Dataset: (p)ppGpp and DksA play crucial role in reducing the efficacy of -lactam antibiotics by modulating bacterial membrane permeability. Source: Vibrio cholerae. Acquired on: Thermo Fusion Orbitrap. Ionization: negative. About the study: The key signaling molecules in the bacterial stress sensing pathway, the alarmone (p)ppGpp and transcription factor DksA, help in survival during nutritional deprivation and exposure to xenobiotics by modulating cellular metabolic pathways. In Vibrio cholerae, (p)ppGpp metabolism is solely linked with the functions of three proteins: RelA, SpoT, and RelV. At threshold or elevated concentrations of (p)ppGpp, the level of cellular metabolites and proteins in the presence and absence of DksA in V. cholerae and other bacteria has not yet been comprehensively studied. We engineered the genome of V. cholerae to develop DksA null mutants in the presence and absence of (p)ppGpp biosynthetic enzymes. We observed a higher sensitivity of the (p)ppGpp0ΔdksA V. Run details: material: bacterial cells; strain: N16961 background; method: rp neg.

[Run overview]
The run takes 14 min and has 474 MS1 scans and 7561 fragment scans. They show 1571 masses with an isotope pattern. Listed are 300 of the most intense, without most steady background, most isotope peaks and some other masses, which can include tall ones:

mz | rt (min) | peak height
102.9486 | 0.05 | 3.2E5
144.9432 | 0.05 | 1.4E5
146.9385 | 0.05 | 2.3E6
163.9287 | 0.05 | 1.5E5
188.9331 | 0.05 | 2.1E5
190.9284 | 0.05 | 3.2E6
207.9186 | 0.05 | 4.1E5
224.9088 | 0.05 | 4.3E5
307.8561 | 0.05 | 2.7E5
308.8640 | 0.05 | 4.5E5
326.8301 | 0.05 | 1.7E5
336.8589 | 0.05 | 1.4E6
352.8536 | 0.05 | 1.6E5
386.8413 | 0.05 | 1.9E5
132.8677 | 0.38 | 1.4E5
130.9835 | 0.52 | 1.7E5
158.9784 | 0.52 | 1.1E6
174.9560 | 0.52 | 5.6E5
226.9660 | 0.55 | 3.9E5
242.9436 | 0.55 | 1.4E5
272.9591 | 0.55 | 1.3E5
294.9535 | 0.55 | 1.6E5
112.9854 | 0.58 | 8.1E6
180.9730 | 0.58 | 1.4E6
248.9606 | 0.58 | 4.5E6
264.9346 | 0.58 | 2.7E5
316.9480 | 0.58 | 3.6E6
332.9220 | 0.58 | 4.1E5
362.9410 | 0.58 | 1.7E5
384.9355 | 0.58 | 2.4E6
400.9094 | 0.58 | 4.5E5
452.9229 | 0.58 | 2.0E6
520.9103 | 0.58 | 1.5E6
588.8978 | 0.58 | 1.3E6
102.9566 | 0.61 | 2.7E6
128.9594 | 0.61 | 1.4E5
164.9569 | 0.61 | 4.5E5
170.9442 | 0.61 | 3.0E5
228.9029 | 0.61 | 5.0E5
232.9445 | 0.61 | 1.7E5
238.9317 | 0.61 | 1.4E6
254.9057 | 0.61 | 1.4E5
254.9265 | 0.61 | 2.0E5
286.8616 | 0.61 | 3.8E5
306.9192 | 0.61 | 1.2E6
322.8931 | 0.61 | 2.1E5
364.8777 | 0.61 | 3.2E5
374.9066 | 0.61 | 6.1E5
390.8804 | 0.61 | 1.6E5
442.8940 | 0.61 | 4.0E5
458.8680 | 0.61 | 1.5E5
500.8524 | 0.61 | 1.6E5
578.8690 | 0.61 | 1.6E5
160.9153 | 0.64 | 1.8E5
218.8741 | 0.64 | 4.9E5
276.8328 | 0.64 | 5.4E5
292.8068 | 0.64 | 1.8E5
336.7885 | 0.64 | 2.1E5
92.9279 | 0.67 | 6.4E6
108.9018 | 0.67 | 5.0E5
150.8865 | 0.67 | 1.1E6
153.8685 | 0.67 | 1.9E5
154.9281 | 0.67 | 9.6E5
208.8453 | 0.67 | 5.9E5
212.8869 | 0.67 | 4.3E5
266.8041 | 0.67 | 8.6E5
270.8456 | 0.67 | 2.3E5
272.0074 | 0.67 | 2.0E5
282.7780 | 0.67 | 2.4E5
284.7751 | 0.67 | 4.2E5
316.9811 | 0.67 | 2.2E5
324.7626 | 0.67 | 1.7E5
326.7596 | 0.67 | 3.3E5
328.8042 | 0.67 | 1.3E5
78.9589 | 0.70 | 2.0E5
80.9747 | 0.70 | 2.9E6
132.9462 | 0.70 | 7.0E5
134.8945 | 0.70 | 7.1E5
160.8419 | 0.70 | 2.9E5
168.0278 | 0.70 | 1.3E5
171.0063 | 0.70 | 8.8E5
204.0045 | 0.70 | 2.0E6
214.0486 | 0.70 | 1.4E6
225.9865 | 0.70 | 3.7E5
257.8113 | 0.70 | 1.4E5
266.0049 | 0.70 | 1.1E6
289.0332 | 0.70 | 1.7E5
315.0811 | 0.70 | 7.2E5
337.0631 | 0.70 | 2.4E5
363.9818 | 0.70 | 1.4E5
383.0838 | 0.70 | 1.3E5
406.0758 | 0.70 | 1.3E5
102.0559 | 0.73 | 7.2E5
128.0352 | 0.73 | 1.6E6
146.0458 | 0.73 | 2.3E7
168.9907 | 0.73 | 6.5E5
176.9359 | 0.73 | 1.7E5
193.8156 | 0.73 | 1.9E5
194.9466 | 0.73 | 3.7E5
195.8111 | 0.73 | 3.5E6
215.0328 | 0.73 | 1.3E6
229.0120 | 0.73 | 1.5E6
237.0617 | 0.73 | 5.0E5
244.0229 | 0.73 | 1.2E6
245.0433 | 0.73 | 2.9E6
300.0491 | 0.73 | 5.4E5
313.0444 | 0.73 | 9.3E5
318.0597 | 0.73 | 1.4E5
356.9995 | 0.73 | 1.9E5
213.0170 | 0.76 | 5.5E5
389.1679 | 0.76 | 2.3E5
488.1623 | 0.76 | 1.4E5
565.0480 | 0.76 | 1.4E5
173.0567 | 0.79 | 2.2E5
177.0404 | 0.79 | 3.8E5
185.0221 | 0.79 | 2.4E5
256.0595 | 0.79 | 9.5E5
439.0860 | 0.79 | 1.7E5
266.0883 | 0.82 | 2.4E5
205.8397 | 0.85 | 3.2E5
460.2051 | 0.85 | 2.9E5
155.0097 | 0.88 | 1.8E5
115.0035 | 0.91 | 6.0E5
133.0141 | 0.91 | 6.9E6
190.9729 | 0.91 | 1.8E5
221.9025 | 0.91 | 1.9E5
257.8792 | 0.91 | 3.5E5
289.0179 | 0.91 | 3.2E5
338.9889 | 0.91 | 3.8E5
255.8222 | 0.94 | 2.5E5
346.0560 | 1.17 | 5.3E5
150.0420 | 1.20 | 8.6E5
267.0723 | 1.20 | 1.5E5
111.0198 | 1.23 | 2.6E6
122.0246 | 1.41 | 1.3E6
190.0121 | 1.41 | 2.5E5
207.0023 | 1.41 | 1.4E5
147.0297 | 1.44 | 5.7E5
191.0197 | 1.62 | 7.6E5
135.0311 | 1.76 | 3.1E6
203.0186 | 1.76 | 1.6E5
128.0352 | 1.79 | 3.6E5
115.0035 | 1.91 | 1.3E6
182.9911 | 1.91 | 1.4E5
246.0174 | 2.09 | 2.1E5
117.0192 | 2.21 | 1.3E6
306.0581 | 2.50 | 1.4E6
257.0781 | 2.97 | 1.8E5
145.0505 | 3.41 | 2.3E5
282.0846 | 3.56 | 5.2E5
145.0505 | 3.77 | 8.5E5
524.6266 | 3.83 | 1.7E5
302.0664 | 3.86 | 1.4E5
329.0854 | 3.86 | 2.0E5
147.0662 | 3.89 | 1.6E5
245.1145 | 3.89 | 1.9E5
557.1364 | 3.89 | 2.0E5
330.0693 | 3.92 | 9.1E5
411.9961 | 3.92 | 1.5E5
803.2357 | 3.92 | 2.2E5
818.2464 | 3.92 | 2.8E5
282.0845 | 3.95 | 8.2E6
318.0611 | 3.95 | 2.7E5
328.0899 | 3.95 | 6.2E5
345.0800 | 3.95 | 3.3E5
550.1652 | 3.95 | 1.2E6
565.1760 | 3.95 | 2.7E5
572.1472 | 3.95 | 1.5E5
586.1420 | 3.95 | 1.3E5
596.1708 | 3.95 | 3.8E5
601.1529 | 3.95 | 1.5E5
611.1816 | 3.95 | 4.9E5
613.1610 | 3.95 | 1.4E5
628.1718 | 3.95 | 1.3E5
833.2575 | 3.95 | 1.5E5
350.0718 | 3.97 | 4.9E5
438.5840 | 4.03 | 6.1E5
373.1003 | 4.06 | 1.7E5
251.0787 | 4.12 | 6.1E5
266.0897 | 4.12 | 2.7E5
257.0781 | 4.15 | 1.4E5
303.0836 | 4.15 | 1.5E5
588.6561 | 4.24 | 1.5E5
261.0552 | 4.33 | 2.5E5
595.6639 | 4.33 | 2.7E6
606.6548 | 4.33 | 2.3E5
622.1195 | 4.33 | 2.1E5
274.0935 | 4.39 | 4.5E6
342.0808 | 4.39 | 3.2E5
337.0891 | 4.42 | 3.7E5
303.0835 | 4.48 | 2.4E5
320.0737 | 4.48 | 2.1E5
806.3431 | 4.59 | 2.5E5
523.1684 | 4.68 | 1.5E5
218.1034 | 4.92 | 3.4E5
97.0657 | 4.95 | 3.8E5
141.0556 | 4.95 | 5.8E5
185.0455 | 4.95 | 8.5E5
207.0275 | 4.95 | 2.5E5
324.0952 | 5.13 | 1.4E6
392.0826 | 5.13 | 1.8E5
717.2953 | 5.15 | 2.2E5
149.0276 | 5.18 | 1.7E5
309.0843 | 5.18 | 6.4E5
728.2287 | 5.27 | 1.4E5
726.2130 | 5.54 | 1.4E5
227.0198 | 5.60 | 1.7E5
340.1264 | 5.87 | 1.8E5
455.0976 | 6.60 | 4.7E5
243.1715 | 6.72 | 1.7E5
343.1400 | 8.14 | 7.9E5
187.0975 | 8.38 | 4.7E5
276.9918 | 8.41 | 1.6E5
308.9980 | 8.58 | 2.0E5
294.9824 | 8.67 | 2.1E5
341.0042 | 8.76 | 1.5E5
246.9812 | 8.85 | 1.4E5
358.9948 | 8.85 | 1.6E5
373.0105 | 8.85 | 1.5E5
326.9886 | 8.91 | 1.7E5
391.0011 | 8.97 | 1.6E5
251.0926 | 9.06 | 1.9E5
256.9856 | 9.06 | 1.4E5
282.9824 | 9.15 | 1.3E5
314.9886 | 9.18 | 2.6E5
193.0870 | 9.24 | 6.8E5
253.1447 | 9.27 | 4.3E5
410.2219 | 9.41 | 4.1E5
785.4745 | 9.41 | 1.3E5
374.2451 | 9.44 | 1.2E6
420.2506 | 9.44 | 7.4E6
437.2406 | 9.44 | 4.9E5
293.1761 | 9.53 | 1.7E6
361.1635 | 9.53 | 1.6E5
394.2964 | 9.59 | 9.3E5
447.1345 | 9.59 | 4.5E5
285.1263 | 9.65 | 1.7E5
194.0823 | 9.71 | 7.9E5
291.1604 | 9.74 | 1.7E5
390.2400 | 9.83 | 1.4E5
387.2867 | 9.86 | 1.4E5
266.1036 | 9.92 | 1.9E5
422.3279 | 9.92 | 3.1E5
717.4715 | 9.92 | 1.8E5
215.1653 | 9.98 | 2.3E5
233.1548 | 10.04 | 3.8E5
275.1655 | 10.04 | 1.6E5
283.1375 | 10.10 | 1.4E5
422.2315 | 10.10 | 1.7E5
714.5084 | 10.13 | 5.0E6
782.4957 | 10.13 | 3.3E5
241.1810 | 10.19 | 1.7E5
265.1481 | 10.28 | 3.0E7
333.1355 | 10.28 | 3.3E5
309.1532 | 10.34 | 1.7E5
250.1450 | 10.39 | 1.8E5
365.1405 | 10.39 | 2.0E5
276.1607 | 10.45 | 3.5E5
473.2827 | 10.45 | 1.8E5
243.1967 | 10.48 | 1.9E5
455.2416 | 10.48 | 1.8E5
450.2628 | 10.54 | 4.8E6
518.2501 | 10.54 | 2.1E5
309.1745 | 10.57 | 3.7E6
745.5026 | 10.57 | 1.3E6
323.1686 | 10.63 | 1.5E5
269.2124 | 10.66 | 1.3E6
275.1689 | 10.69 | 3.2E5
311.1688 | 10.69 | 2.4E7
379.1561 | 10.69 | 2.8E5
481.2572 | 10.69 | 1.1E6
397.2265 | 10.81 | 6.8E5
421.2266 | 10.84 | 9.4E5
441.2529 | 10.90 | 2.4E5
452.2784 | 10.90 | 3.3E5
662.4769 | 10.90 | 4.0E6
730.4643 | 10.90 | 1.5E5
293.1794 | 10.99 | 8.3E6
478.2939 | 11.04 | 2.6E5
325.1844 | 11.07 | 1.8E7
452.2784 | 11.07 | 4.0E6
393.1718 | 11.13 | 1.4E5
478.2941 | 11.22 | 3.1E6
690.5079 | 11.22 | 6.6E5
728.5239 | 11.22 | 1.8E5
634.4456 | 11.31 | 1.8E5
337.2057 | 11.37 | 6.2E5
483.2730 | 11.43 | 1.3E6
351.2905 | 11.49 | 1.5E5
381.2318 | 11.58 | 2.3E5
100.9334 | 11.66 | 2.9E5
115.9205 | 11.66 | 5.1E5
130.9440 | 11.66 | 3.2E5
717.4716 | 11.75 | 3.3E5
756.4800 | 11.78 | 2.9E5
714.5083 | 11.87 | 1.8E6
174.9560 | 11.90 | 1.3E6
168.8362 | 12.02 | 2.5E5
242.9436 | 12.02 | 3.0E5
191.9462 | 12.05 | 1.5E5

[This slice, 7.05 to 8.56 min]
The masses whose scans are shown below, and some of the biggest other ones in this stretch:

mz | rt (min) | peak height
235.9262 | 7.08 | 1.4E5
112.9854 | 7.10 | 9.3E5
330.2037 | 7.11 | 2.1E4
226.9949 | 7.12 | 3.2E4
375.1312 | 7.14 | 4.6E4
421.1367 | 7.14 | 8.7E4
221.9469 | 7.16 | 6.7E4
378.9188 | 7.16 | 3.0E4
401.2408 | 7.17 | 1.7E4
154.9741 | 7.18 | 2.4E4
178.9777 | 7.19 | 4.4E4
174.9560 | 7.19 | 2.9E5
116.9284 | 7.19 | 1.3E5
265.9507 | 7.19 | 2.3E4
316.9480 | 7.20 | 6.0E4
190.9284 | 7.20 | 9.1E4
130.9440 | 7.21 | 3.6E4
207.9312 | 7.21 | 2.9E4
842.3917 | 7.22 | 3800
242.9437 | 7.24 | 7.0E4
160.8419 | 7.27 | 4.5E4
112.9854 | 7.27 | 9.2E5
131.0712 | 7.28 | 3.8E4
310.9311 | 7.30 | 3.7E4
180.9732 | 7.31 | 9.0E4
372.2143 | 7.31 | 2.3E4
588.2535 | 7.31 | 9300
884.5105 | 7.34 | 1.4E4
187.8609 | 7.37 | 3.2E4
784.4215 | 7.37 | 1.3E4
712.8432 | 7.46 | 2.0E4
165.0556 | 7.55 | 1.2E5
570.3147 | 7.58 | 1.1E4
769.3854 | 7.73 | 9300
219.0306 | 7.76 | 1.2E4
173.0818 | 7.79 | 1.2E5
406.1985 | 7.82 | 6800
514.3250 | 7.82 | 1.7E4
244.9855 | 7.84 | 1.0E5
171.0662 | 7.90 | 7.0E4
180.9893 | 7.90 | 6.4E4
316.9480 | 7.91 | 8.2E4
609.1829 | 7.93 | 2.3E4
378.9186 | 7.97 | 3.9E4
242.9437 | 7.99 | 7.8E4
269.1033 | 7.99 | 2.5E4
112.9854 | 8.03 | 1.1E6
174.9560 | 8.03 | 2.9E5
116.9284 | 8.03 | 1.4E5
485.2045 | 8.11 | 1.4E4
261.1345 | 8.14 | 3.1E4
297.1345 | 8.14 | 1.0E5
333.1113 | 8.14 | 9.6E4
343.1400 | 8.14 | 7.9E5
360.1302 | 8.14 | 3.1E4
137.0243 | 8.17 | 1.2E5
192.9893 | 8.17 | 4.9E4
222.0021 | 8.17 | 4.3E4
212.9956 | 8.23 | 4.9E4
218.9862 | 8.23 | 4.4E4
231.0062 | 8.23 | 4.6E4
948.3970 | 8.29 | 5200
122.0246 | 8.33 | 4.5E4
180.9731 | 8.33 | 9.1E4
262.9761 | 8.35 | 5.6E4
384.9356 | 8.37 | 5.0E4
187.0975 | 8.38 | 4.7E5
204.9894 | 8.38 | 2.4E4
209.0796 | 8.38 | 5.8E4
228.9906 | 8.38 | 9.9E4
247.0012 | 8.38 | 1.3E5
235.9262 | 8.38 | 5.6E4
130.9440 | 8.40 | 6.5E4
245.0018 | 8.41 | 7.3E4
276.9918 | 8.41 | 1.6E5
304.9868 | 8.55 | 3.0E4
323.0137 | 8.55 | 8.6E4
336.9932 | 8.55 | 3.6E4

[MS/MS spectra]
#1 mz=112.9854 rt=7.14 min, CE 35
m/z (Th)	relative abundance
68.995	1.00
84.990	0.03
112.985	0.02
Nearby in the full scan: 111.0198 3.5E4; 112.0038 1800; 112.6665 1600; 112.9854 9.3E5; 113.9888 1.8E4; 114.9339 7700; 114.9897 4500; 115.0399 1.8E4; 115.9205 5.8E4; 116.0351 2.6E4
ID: Tentatively Trifluoroacetic acid, O=C(O)C(F)(F)F (C2HF3O2, [M-H]-). Confidence 0.51. Likely class: Carboxylic acids and derivatives.
Fragment ions:
  112.985 C2F3O2- (precursor)
  68.995 CF3-
Possible structures for C2HF3O2 [M-H]- (probability):
  Trifluoroacetic acid, O=C(O)C(F)(F)F, p=0.51
  none of these, p=0.49

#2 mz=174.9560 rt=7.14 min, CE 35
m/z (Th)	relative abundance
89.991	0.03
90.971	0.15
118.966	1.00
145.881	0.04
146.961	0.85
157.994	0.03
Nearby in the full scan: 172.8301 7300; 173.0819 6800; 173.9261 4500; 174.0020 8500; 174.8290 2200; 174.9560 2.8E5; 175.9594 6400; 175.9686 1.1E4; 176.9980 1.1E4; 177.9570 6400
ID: Probably not a sample metabolite as such: calcium adduct ion, CaC3H3O6-. Confidence 0.89.

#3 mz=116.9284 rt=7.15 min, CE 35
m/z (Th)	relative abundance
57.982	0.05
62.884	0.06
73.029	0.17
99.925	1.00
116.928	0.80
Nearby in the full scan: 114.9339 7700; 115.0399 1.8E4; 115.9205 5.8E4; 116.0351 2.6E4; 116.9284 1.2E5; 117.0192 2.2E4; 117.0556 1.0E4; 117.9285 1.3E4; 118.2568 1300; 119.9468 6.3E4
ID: Reads as inorganic or metal-containing ion. Confidence 0.65.

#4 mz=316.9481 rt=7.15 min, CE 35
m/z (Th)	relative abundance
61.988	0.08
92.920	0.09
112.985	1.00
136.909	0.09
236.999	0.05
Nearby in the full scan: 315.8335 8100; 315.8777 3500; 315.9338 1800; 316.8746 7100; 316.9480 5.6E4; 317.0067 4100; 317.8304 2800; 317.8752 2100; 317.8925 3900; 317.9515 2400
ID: Reads as inorganic or metal-containing ion. Confidence 0.80.

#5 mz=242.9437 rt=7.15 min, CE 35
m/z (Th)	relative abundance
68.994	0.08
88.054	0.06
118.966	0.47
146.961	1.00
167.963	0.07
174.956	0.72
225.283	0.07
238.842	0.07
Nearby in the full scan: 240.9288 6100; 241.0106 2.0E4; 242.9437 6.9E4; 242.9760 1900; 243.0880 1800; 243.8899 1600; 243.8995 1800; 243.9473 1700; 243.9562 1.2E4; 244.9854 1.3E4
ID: Reads as inorganic or metal-containing ion. Confidence 0.80.

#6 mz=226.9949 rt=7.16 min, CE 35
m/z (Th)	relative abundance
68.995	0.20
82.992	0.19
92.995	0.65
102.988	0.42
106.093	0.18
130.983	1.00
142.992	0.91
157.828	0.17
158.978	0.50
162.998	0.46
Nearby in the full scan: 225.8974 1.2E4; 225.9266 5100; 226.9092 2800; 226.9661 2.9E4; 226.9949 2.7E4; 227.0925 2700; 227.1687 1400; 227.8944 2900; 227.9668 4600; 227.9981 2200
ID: Ion formula C5H2F7O2-; adduct and structure open. Some main peaks are unassigned, so the spectrum may be mixed. The spectrum may be mixed.

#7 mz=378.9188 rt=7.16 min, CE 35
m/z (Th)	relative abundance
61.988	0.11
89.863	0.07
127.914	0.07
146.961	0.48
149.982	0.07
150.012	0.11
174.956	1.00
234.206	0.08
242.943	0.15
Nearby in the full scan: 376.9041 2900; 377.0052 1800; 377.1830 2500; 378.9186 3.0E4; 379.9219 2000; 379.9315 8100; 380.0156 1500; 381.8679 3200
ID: Reads as inorganic or metal-containing ion. Confidence 0.80.

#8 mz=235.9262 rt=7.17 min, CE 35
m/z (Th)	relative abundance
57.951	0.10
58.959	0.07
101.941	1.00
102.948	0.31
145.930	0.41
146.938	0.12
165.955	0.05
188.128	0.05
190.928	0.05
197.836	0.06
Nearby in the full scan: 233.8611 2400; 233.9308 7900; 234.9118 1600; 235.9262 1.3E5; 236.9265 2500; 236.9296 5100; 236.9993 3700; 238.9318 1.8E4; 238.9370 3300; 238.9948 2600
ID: Reads as inorganic or metal-containing ion. Confidence 0.80.

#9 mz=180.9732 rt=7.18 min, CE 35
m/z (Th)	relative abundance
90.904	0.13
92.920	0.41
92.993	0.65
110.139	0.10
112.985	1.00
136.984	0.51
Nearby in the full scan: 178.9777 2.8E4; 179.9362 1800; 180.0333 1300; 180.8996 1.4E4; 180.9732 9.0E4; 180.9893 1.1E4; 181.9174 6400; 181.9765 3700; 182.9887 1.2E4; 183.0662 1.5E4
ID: Likely Trifluoroacetic acid, O=C(O)C(F)(F)F (C2HF3O2, [M-H+HCOONa]-). Another ion of the same compound would help confirm this. Confidence 0.70.
Fragment ions:
  136.984 C2HF3NaO2-
  112.985 C2F3O2-

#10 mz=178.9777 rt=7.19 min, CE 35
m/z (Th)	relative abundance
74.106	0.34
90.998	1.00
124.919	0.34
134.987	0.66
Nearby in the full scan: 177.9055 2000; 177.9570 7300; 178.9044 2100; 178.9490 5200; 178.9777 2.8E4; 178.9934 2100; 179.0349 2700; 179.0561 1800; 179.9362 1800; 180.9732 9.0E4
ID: Reads as inorganic or metal-containing ion. This scan alone may not settle the call. Confidence 0.78.

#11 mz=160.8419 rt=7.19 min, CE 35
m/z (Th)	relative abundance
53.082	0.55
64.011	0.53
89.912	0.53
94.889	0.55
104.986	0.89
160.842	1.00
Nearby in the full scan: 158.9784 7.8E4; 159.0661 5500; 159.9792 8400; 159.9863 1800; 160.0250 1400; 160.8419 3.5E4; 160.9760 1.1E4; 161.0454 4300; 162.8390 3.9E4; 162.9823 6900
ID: Reads as inorganic or metal-containing ion. This scan alone may not settle the call. Confidence 0.71.

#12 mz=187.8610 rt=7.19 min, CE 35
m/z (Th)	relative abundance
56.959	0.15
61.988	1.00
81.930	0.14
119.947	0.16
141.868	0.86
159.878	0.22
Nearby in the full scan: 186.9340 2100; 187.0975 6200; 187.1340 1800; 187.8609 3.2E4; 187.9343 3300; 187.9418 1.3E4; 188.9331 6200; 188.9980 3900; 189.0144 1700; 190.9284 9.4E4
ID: Reads as inorganic or metal-containing ion. Confidence 0.80.

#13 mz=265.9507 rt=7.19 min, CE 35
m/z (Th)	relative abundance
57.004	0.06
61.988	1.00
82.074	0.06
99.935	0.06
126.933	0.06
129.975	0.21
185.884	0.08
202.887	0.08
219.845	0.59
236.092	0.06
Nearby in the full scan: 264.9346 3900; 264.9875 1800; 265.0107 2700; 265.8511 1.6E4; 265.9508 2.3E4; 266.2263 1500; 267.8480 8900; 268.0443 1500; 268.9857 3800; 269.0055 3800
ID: Probably not a sample metabolite as such: salt cluster ion, C3H3NO9Na3-. Confidence 0.97.

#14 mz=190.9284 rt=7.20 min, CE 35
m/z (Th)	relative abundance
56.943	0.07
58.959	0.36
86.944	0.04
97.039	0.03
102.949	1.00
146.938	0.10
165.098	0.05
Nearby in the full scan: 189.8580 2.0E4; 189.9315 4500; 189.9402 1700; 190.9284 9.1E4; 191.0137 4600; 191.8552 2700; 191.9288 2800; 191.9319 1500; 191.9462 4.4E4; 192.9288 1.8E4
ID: Reads as inorganic or metal-containing ion. Confidence 0.80.

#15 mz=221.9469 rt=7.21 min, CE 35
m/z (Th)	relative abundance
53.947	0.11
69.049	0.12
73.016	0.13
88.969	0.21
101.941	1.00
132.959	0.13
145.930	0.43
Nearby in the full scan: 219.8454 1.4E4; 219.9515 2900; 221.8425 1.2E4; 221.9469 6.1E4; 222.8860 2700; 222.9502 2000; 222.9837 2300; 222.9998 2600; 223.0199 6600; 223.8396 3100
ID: Reads as inorganic or metal-containing ion. Confidence 0.80.

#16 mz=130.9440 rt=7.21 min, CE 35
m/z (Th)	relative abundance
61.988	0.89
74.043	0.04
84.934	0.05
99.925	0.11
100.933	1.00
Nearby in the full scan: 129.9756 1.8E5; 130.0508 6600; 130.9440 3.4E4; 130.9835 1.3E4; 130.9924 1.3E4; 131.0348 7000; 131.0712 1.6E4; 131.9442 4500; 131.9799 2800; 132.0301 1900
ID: Reads as inorganic or metal-containing ion. Confidence 0.80. The spectrum may be mixed.

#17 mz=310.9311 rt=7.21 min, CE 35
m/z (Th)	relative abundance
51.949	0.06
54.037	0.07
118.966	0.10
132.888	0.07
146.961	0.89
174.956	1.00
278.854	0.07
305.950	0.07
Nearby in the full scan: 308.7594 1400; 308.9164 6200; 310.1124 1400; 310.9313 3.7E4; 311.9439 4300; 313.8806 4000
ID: Reads as inorganic or metal-containing ion. Confidence 0.80.

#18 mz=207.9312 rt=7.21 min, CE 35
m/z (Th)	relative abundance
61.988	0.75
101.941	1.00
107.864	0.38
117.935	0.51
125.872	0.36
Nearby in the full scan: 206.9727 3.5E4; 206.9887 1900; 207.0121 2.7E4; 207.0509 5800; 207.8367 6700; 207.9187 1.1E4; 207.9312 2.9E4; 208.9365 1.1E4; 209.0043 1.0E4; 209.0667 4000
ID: Reads as inorganic or metal-containing ion. Confidence 0.80.

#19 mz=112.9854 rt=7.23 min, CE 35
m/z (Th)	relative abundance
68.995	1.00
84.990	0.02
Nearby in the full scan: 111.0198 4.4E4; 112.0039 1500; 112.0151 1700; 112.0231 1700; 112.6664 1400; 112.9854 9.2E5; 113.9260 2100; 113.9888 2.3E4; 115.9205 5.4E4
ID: Likely Trifluoroacetic acid, O=C(O)C(F)(F)F (C2HF3O2, [M-H]-). Confidence 0.81. Likely class: Carboxylic acids and derivatives.
Fragment ions:
  68.995 CF3-
Possible structures for C2HF3O2 [M-H]- (probability):
  Trifluoroacetic acid, O=C(O)C(F)(F)F, p=0.81
  none of these, p=0.19

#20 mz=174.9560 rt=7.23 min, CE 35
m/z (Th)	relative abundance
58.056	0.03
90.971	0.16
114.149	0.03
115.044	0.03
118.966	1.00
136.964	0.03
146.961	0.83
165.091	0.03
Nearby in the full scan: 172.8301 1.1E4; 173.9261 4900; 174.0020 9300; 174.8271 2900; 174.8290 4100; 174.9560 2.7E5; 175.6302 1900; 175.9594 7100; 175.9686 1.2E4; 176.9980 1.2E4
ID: Probably not a sample metabolite as such: calcium adduct ion, CaC3H3O6-. Confidence 0.89.

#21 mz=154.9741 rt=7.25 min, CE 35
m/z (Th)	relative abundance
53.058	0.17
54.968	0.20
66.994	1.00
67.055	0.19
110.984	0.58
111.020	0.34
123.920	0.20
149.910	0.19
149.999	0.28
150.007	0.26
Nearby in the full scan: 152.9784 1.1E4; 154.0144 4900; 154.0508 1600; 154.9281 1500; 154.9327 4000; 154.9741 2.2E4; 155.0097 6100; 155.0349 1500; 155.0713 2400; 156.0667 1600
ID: Precursor loses CO2 to 110.984.

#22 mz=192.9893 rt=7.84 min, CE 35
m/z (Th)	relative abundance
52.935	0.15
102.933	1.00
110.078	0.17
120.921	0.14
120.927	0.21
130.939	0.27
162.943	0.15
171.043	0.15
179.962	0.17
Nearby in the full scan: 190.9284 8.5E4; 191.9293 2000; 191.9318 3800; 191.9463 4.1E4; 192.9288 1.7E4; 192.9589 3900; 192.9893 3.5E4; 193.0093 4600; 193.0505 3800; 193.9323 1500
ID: Reads as inorganic or metal-containing ion. Confidence 0.65.

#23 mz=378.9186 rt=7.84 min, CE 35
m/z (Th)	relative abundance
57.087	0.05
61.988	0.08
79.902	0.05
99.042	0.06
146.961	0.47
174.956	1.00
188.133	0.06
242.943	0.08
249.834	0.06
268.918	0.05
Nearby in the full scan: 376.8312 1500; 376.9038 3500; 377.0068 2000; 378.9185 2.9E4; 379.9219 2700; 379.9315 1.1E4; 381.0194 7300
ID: Reads as inorganic or metal-containing ion. Confidence 0.80.

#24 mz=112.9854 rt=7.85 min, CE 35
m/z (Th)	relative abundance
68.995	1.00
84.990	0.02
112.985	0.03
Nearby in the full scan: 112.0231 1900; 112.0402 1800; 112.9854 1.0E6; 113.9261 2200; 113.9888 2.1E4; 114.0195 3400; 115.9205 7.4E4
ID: Likely Trifluoroacetic acid, O=C(O)C(F)(F)F (C2HF3O2, [M-H]-). Confidence 0.81. Likely class: Carboxylic acids and derivatives.
Fragment ions:
  112.985 C2F3O2- (precursor)
  68.995 CF3-
Possible structures for C2HF3O2 [M-H]- (probability):
  Trifluoroacetic acid, O=C(O)C(F)(F)F, p=0.81
  none of these, p=0.19

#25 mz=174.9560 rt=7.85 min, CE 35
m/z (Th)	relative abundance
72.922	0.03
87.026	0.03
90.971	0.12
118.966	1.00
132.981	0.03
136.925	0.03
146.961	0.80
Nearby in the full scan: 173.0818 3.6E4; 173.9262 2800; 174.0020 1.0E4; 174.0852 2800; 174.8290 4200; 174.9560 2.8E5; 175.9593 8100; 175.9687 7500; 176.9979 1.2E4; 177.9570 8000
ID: Probably not a sample metabolite as such: calcium adduct ion, CaC3H3O6-. Confidence 0.89.

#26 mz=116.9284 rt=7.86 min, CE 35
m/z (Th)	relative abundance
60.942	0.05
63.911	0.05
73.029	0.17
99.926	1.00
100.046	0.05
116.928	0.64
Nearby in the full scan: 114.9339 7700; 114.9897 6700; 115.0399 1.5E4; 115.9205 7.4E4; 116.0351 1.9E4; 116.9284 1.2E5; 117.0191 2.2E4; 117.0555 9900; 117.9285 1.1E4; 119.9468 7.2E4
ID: Reads as inorganic or metal-containing ion. Confidence 0.65.

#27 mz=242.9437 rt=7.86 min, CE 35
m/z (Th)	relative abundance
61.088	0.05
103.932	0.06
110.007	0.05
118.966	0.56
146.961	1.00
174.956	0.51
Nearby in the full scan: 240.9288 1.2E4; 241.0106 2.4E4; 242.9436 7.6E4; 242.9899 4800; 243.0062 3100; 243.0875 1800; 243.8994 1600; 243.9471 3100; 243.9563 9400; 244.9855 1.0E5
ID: Reads as inorganic or metal-containing ion. Confidence 0.80.

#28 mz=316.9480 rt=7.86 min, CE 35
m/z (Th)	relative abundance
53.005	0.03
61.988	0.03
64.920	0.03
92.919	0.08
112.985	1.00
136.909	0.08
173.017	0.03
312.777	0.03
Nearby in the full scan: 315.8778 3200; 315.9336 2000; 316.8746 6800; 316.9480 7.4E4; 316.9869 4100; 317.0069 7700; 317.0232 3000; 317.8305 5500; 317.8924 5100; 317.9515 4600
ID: Reads as inorganic or metal-containing ion. Confidence 0.80.

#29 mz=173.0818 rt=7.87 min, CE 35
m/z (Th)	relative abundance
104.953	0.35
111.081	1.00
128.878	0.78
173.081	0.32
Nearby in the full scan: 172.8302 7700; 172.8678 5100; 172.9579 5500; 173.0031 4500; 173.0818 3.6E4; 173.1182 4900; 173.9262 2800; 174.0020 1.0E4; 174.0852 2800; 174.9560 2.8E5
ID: Best ion formula, uncertain: C8H13O4-.

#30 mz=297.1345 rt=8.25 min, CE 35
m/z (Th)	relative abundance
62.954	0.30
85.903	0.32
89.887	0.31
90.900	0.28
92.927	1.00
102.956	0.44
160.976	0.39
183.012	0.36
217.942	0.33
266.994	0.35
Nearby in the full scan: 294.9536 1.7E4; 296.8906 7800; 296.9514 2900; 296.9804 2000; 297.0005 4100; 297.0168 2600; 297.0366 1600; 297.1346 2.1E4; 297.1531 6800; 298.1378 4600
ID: Best ion formula, uncertain: C15H21O6-. This scan alone may not settle the call. Some main peaks are unassigned, so the spectrum may be mixed. The spectrum may be mixed.

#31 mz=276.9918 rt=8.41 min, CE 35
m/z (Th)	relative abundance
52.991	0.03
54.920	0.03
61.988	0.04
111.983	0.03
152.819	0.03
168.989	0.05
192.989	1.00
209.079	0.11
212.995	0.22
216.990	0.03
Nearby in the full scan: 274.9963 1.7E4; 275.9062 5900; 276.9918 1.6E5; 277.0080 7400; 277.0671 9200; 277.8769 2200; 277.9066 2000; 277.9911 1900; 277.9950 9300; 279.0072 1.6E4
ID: Best ion formula, uncertain: C6H4F6NaO4-. Another ion of the same compound would help confirm this. Confidence 0.89.
Fragment ions:
  212.995 C5H3F5NaO2-
  192.989 C5H2F4NaO2-
  168.989 C3H2F4NaO2-

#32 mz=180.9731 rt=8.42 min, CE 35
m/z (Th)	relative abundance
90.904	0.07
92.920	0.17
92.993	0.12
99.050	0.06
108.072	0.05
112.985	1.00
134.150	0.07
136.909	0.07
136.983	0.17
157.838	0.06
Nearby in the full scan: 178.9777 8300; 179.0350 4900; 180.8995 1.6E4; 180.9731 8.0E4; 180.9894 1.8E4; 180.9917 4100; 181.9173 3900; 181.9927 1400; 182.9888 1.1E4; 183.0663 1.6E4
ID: Likely Trifluoroacetic acid, O=C(O)C(F)(F)F (C2HF3O2, [M-H+HCOONa]-). Confidence 0.76. Likely class: Carboxylic acids and derivatives. Another ion of the same compound would help confirm this.
Fragment ions:
  136.983 C2HF3NaO2-
  112.985 C2F3O2-

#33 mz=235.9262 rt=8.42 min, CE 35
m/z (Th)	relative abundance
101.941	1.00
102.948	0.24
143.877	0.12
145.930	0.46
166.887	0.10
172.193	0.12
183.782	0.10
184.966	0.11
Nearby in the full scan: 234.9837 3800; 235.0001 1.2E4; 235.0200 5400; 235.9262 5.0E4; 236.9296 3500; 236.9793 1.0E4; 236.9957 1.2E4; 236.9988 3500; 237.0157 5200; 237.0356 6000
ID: Reads as inorganic or metal-containing ion. Confidence 0.80.

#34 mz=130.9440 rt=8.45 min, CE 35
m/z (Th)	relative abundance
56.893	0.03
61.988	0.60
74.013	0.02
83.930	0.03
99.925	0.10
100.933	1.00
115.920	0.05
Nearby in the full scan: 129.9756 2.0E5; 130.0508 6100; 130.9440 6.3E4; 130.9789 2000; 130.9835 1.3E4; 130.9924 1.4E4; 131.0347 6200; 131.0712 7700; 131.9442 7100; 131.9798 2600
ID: Reads as inorganic or metal-containing ion. Confidence 0.80.

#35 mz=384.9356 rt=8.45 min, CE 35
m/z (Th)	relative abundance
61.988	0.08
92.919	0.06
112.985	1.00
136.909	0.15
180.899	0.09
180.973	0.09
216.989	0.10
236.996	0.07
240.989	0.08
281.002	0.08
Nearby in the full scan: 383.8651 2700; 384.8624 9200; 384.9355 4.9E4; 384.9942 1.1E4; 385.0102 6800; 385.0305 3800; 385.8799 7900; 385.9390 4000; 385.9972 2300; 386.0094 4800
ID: Reads as inorganic or metal-containing ion. Confidence 0.80.

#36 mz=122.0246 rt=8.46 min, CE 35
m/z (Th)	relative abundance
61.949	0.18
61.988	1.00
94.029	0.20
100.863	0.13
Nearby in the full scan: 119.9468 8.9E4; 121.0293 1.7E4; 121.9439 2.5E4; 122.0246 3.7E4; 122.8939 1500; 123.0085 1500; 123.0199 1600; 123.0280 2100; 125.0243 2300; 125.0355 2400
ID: Best ion formula, uncertain: C6H4NO2-. This scan alone may not settle the call. Some main peaks are unassigned, so the spectrum may be mixed.

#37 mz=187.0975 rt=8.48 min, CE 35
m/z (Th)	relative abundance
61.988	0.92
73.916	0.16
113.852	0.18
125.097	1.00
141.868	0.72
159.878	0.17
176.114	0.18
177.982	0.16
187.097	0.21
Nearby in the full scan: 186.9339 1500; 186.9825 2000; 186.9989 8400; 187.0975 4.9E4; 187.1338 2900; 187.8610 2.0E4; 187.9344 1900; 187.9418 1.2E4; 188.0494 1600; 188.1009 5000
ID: Best ion formula, uncertain: C9H15O4-. This scan alone may not settle the call. Some main peaks are unassigned, so the spectrum may be mixed.

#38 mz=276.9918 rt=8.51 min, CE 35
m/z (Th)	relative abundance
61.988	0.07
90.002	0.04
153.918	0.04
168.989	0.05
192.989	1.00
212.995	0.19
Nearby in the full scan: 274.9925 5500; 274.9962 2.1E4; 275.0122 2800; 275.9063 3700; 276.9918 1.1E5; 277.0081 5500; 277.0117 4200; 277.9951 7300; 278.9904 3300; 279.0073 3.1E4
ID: Best ion formula, uncertain: C6H4F6NaO4-. Another ion of the same compound would help confirm this. Confidence 0.89.
Fragment ions:
  212.995 C5H3F5NaO2-
  192.989 C5H2F4NaO2-
  168.989 C3H2F4NaO2-

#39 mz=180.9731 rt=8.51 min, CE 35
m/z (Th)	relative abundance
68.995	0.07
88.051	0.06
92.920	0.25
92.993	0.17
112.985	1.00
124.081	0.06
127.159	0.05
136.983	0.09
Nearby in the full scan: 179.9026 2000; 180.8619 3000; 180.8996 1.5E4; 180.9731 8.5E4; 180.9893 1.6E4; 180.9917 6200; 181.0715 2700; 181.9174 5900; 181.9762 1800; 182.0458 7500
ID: Likely Trifluoroacetic acid, O=C(O)C(F)(F)F (C2HF3O2, [M-H+HCOONa]-). Confidence 0.74. Likely class: Carboxylic acids and derivatives. Another ion of the same compound would help confirm this.
Fragment ions:
  136.983 C2HF3NaO2-
  112.985 C2F3O2-
  68.995 CF3-

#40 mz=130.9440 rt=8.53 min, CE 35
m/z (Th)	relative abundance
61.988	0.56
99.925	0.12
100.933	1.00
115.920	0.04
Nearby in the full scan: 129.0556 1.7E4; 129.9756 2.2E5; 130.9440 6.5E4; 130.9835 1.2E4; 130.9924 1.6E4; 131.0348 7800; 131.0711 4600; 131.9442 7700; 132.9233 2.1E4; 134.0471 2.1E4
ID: Reads as inorganic or metal-containing ion. Confidence 0.80.

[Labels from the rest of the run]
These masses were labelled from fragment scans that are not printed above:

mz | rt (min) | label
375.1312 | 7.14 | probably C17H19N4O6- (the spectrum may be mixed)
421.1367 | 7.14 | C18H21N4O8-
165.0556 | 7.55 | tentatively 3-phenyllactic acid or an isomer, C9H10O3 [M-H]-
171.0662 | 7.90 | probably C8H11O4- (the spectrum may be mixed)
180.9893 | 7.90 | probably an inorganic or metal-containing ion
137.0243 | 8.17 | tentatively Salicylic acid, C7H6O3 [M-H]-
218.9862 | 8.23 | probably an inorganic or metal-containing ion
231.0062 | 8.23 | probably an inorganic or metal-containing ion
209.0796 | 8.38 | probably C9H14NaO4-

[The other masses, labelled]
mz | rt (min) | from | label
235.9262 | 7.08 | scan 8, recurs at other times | probably an inorganic or metal-containing ion (perhaps background, or a peak's tail)
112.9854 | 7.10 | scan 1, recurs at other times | tentatively Trifluoroacetic acid, C2HF3O2 [M-H]-, usually a lab contaminant (perhaps background, or a peak's tail)
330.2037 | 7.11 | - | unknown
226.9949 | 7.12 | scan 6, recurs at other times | probably C5H2F7O2- (the spectrum may be mixed) (perhaps background, or a peak's tail)
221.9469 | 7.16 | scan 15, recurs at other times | probably an inorganic or metal-containing ion (perhaps background, or a peak's tail)
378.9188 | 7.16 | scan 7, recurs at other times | probably an inorganic or metal-containing ion (perhaps background, or a peak's tail)
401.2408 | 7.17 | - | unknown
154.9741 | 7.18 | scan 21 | unknown
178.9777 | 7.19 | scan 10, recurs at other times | probably an inorganic or metal-containing ion (perhaps background, or a peak's tail)
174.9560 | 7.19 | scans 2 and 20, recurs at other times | probably a calcium adduct ion (perhaps background, or a peak's tail)
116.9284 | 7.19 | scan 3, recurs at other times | probably an inorganic or metal-containing ion (perhaps background, or a peak's tail)
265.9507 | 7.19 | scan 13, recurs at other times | probably a salt cluster ion (perhaps background, or a peak's tail)
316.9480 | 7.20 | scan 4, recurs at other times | probably an inorganic or metal-containing ion (perhaps background, or a peak's tail)
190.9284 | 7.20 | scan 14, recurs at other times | probably an inorganic or metal-containing ion (perhaps background, or a peak's tail)
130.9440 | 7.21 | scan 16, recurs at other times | probably an inorganic or metal-containing ion (perhaps background, or a peak's tail)
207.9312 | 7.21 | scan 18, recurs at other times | probably an inorganic or metal-containing ion (perhaps background, or a peak's tail)
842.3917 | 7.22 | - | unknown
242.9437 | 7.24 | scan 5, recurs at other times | probably an inorganic or metal-containing ion (perhaps background, or a peak's tail)
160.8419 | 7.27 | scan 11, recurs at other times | probably an inorganic or metal-containing ion (perhaps background, or a peak's tail)
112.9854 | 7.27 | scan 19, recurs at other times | likely Trifluoroacetic acid, C2HF3O2 [M-H]-, usually a lab contaminant (perhaps background, or a peak's tail)
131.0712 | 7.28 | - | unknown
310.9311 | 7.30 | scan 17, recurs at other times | probably an inorganic or metal-containing ion (perhaps background, or a peak's tail)
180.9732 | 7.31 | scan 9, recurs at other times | likely Trifluoroacetic acid, C2HF3O2 [M-H+HCOONa]-, usually a lab contaminant (perhaps background, or a peak's tail)
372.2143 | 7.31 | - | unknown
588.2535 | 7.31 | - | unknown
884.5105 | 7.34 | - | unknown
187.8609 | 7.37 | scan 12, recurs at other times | probably an inorganic or metal-containing ion (perhaps background, or a peak's tail)
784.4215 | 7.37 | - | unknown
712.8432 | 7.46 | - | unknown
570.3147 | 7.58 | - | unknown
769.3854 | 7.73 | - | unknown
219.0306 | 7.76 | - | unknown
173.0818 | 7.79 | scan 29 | tentatively C8H13O4-
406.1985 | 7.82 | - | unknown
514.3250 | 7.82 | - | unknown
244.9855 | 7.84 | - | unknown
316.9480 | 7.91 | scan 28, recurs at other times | probably an inorganic or metal-containing ion (perhaps background, or a peak's tail)
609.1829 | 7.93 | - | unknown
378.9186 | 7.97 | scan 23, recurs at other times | probably an inorganic or metal-containing ion (perhaps background, or a peak's tail)
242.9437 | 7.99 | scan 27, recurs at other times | probably an inorganic or metal-containing ion (perhaps background, or a peak's tail)
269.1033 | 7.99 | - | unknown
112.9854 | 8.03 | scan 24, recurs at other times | likely Trifluoroacetic acid, C2HF3O2 [M-H]-, usually a lab contaminant (perhaps background, or a peak's tail)
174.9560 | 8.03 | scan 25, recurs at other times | probably a calcium adduct ion (perhaps background, or a peak's tail)
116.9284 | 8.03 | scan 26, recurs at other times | probably an inorganic or metal-containing ion (perhaps background, or a peak's tail)
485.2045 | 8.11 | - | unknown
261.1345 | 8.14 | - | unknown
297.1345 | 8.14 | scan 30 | tentatively C15H21O6- (the spectrum may be mixed), which with 343.1400, 333.1113 and 360.1302 fits [M-H]- of C15H22O6
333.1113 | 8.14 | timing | probably [M+Cl]- of the molecule that gives 297.1345 (tentatively C15H22O6)
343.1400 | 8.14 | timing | probably [M+HCOO]- of the molecule that gives 297.1345 (tentatively C15H22O6)
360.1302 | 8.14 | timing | probably [M+NO3]- of the molecule that gives 297.1345 (tentatively C15H22O6)
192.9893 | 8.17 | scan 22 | probably an inorganic or metal-containing ion
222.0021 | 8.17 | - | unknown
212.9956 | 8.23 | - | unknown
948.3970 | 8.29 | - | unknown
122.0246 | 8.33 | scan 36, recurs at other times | tentatively C6H4NO2- (the spectrum may be mixed) (perhaps background, or a peak's tail)
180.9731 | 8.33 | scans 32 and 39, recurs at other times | likely Trifluoroacetic acid, C2HF3O2 [M-H+HCOONa]-, usually a lab contaminant (perhaps background, or a peak's tail)
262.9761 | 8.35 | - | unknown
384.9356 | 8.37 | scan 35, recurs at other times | probably an inorganic or metal-containing ion (perhaps background, or a peak's tail)
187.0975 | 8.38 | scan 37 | tentatively C9H15O4- (the spectrum may be mixed)
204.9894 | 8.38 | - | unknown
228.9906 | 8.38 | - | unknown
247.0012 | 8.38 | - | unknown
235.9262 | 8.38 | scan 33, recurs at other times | probably an inorganic or metal-containing ion (perhaps background, or a peak's tail)
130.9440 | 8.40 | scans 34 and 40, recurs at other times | probably an inorganic or metal-containing ion (perhaps background, or a peak's tail)
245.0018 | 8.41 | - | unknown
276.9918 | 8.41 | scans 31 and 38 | tentatively C6H4F6NaO4-
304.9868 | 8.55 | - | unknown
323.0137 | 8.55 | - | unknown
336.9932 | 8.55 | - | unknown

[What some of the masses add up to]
- At 8.14 min, 4 masses probably come from one molecule, C15H22O6: 297.1345 [M-H]-, 343.1400 [M+HCOO]-, 333.1113 [M+Cl]- and 360.1302 [M+NO3]-.